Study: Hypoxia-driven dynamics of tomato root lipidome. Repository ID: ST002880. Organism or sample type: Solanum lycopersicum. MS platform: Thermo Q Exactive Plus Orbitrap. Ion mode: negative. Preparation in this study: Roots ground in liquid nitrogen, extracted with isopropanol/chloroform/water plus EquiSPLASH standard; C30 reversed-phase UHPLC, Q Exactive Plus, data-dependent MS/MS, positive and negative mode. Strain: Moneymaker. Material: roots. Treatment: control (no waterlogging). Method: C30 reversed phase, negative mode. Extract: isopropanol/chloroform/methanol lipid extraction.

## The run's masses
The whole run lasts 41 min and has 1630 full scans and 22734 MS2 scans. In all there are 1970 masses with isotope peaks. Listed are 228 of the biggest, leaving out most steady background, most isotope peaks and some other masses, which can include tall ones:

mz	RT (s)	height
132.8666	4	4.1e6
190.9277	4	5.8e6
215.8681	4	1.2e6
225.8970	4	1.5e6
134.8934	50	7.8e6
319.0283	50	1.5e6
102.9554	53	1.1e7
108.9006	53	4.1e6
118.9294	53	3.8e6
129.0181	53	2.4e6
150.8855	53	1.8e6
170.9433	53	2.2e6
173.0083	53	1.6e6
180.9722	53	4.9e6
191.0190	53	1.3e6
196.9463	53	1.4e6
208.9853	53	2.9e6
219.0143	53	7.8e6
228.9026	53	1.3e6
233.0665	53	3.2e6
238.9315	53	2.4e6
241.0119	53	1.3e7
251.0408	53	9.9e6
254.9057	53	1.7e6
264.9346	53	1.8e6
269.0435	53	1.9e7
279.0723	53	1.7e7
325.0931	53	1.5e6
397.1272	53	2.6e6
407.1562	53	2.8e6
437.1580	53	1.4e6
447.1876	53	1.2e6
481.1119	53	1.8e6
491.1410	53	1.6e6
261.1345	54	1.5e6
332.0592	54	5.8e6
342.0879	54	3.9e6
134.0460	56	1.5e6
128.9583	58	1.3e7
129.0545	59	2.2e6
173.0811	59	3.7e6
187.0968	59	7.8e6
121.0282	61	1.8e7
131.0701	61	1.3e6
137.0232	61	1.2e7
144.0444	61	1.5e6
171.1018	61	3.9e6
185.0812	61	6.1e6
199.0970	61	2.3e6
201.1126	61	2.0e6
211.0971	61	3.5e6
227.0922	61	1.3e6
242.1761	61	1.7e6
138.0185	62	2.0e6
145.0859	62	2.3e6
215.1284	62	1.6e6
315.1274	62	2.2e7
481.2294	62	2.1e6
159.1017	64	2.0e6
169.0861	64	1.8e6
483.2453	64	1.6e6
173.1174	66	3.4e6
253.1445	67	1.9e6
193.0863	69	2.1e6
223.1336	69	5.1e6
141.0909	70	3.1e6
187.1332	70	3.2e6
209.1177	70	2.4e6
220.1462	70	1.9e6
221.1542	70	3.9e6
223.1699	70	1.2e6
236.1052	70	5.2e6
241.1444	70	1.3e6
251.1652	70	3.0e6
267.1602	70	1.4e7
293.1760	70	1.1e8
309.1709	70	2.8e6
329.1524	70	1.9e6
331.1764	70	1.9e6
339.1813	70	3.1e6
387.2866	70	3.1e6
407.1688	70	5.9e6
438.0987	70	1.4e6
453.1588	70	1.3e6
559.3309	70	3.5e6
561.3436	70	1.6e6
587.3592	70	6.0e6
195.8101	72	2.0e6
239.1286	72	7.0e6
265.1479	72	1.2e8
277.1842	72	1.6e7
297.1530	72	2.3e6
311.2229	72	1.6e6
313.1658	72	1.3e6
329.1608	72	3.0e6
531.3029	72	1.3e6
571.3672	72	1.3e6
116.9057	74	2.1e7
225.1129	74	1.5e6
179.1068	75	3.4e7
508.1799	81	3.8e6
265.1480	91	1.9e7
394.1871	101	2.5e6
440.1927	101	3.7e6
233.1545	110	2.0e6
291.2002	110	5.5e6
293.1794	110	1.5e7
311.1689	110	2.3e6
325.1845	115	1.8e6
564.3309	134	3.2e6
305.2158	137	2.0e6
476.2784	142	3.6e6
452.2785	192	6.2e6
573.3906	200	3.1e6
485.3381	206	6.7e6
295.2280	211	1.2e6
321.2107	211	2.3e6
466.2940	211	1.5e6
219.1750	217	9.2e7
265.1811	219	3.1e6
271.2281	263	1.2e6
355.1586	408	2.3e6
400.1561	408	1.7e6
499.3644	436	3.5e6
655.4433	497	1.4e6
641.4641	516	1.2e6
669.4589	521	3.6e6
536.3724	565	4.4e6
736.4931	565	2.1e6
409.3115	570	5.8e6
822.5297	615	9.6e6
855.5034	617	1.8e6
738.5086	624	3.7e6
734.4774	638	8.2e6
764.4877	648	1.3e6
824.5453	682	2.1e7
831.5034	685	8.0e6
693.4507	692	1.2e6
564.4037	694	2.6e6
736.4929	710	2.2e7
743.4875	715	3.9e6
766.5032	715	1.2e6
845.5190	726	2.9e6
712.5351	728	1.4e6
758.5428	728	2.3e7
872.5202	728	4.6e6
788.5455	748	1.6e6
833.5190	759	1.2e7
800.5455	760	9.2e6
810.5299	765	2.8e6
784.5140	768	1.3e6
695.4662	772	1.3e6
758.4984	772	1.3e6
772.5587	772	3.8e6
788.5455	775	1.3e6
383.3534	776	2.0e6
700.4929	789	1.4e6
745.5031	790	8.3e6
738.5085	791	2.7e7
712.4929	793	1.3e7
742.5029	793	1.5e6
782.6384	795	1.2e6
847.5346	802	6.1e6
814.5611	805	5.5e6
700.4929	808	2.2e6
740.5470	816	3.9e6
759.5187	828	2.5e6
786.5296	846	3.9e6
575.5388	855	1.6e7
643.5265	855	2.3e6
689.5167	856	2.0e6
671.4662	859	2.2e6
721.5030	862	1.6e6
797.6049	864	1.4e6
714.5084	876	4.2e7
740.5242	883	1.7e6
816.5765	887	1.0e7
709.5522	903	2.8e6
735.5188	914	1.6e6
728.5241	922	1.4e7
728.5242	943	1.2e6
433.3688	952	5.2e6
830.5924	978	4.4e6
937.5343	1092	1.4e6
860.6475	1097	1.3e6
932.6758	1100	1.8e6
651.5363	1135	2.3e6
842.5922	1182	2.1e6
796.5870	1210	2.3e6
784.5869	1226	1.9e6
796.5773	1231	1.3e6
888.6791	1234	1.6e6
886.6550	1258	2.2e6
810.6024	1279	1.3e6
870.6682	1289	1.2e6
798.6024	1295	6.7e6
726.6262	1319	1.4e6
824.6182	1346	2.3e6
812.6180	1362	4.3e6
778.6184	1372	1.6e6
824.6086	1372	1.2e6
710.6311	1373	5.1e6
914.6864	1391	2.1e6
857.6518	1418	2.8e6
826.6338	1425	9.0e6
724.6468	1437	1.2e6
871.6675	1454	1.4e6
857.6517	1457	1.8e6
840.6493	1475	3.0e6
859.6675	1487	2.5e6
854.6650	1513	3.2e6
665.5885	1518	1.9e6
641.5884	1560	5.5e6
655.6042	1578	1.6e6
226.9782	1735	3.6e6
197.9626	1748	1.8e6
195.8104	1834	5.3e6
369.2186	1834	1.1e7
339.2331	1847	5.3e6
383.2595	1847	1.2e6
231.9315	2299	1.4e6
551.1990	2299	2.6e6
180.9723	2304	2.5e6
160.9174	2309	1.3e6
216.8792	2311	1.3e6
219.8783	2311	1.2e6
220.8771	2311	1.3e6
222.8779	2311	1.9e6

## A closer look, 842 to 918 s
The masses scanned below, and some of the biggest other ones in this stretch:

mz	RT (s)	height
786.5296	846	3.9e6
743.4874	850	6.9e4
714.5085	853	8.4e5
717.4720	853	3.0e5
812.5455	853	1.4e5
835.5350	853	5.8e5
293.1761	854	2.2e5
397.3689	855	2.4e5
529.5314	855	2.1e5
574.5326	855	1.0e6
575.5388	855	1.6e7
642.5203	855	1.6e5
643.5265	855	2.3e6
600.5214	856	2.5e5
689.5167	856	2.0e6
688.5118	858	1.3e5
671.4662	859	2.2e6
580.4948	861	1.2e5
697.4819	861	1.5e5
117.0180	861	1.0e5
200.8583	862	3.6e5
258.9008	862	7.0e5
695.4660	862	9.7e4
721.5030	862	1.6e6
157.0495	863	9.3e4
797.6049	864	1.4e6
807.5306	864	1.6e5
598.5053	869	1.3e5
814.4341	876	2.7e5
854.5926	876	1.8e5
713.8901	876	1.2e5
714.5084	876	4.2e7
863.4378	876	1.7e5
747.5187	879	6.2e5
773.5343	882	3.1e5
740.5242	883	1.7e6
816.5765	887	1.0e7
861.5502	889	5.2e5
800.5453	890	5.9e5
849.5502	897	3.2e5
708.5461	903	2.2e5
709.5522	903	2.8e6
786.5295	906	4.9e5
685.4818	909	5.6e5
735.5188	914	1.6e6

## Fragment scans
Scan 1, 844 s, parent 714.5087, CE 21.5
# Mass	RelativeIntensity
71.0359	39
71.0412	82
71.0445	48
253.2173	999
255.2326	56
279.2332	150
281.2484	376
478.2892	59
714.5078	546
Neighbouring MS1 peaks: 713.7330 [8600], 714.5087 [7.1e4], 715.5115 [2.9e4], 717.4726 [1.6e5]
Ion C39H73NO8P-, likely [M-H]- of C39H74NO8P; structure open. Likely class: Glycerophospholipids.

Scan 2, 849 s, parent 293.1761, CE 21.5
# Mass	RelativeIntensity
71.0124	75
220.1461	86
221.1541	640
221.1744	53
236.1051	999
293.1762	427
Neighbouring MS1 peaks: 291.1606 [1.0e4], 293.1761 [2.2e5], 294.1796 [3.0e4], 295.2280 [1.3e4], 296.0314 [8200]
Ion C17H25O4-, likely [M-H]- of C17H26O4; structure open.
Structure candidates for C17H26O4 [M-H]-, most likely first:
- 0.37 CC(C)(C)C1=CC(O)(CCC(=O)O)C=C(C(C)(C)C)C1=O
- 0.04 CCOC(=O)C1=CC(O)(C(C)(C)C)C(=O)C(C(C)(C)C)=C1
- 0.04 (3,5-ditert-butyl-4-hydroxyphenyl) 3-hydroxypropanoate, CC(C)(C)c1cc(OC(=O)CCO)cc(C(C)(C)C)c1O
- 0.55 something else

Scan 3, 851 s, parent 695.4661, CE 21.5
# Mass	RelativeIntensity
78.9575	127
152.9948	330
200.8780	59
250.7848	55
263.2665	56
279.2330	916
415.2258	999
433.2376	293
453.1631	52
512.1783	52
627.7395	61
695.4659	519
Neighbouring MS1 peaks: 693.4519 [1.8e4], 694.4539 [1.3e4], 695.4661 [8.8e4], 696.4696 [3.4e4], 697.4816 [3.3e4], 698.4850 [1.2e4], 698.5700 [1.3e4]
phosphatidic acid; PA 18:2_18:2; C39H69O8P; [M-H]-.

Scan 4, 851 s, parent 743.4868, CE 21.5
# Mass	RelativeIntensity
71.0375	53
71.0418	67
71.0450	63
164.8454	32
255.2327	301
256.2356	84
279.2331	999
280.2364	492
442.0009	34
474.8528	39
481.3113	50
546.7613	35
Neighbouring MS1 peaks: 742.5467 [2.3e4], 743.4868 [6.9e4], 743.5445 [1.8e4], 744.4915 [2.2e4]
The ion is C40H72O10P-. Likely class: Glycerophospholipids.

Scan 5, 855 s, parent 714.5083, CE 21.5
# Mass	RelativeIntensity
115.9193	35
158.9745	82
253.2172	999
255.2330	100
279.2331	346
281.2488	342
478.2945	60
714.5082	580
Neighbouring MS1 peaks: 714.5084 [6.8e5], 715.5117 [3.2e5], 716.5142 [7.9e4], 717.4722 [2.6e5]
[M-H]- of PE 16:1_18:1, C39H74NO8P (rule-based lipid annotation).

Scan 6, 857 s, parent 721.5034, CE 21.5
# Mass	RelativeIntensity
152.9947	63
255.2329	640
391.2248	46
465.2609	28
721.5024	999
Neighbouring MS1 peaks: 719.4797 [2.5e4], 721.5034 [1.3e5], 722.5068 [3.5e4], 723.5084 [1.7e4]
The fragments point to phosphatidylglycerol (or its isomer BMP): PG 16:0_16:0, C38H75O10P, [M-H]-.

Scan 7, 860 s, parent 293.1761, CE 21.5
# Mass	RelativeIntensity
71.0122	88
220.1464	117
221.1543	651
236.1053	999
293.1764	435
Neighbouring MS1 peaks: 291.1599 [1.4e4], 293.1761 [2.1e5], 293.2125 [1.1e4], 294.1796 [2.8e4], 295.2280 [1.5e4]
The ion is C17H25O4-.

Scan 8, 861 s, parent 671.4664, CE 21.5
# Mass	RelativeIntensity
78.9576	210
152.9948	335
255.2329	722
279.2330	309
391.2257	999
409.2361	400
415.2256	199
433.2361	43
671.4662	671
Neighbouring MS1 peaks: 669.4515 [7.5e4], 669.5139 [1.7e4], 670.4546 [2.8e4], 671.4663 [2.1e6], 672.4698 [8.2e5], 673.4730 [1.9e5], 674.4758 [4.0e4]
PA 16:0_18:2, C37H69O8P, [M-H]-; phosphatidic acid by its class-specific fragments.

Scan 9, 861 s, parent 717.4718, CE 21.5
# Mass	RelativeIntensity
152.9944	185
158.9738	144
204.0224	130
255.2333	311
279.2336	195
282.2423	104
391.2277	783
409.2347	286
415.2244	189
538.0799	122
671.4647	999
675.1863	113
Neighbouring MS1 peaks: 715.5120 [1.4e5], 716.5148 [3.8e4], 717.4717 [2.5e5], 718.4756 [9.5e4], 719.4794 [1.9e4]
Assigned ions: 671.4647 C37H68O8P-, 391.2277 C26H31O3-. The ion is C38H70O10P-.

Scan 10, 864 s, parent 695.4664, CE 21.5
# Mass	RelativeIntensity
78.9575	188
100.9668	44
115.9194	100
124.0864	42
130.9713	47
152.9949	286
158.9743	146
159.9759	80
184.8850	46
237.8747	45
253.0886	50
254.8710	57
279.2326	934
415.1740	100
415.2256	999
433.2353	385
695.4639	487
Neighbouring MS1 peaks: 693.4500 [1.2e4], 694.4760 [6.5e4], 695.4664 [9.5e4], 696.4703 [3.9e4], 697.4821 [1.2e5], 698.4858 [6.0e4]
Fragment formulas: 433.2353 C21H38O7P-, 415.2256 C21H36O6P-, 279.2326 C18H31O2-. [M-H]- of PA 18:2_18:2, C39H69O8P (rule-based lipid annotation). Chain lengths come from the fragments; sn-positions and double-bond positions are open.

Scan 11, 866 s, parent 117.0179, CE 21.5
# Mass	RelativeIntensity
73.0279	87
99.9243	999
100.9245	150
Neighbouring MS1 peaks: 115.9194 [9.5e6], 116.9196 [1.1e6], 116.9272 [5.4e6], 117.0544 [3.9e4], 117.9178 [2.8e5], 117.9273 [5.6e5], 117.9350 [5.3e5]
Likely inorganic or metal-containing ion. The spectrum may be mixed.

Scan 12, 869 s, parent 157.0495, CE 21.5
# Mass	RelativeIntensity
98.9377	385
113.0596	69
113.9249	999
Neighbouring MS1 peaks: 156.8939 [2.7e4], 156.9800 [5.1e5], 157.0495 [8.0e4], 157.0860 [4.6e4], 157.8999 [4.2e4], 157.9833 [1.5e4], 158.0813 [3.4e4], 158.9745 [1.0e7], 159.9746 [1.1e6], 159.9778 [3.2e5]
Likely inorganic or metal-containing ion. The spectrum may be mixed.

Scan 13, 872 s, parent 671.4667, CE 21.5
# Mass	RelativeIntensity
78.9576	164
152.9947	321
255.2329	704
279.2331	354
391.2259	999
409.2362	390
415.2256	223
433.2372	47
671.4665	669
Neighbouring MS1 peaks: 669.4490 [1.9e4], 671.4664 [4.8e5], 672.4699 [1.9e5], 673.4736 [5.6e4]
The fragments point to phosphatidic acid: PA 16:0_18:2, C37H69O8P, [M-H]-. Double-bond positions are not determined.

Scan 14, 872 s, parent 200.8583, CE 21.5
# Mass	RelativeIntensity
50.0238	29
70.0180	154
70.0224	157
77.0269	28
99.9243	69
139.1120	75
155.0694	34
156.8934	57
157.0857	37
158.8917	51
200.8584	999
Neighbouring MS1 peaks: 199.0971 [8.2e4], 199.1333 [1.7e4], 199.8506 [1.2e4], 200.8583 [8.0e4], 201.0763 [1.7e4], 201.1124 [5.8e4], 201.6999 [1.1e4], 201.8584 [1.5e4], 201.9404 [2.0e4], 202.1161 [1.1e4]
Likely inorganic or metal-containing ion. A better scan would help confirm this.

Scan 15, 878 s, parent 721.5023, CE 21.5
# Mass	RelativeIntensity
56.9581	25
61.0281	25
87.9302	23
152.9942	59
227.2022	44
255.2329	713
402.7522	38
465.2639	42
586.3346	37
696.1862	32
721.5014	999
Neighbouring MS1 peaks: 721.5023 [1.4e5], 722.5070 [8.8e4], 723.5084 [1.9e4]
Tentative composition C38H74O10P-.

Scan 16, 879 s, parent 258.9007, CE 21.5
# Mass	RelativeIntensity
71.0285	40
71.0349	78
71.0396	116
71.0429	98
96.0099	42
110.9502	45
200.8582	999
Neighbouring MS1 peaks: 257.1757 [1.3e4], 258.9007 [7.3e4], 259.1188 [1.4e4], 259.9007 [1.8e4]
Likely inorganic or metal-containing ion.

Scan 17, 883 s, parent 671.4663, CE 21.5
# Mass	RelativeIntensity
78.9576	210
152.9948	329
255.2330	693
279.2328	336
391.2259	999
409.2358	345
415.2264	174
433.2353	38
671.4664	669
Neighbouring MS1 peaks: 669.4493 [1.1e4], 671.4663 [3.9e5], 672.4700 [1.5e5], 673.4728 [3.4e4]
Level 3: PA 16:0_18:2 | C37H69O8P | [M-H]-.

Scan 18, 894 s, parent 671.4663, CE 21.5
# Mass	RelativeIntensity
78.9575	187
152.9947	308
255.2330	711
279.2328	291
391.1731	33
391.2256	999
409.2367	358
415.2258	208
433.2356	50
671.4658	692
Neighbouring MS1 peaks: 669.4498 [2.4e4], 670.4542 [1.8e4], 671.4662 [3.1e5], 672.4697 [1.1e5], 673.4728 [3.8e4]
The fragments point to phosphatidic acid: PA 16:0_18:2, C37H69O8P, [M-H]-.

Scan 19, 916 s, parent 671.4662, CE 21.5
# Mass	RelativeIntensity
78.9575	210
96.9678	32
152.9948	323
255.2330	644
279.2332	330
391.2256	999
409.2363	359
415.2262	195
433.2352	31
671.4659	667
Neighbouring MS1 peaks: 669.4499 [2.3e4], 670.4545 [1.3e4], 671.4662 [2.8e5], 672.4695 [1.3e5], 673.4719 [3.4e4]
Level 3: PA 16:0_18:2 | C37H69O8P | [M-H]-.

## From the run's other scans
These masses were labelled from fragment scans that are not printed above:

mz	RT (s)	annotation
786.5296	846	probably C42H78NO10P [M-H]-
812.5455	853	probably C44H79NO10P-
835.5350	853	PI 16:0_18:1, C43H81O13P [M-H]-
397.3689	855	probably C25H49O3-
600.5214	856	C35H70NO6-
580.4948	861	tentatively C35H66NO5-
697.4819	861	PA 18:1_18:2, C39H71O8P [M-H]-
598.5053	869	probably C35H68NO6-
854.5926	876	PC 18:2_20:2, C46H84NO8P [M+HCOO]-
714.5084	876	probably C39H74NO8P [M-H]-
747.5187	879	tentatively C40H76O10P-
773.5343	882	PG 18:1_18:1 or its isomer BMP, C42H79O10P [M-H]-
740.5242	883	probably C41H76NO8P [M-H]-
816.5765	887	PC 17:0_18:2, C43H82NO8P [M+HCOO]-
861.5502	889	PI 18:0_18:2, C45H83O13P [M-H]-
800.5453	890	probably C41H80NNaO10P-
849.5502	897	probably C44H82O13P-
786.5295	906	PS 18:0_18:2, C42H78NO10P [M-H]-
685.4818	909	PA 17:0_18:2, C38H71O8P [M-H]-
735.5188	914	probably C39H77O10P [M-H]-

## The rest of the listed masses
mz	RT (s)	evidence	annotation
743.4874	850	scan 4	C40H72O10P-
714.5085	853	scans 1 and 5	PE 16:1_18:1, C39H74NO8P [M-H]-
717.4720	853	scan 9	C38H70O10P-
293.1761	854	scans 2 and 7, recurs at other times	probably C17H26O4 [M-H]- (perhaps background, or a peak's tail)
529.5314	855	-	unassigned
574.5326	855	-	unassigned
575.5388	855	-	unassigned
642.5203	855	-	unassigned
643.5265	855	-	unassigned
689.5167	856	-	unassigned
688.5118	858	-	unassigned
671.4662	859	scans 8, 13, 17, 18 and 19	PA 16:0_18:2, C37H69O8P [M-H]-
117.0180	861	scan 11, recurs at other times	probably an inorganic or metal-containing ion (perhaps background, or a peak's tail)
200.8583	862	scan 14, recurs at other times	probably an inorganic or metal-containing ion (perhaps background, or a peak's tail)
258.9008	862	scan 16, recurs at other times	probably an inorganic or metal-containing ion (perhaps background, or a peak's tail)
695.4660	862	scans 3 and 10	PA 18:2_18:2, C39H69O8P [M-H]-
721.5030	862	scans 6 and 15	PG 16:0_16:0 or its isomer BMP, C38H75O10P [M-H]-
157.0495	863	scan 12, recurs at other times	probably an inorganic or metal-containing ion (perhaps background, or a peak's tail)
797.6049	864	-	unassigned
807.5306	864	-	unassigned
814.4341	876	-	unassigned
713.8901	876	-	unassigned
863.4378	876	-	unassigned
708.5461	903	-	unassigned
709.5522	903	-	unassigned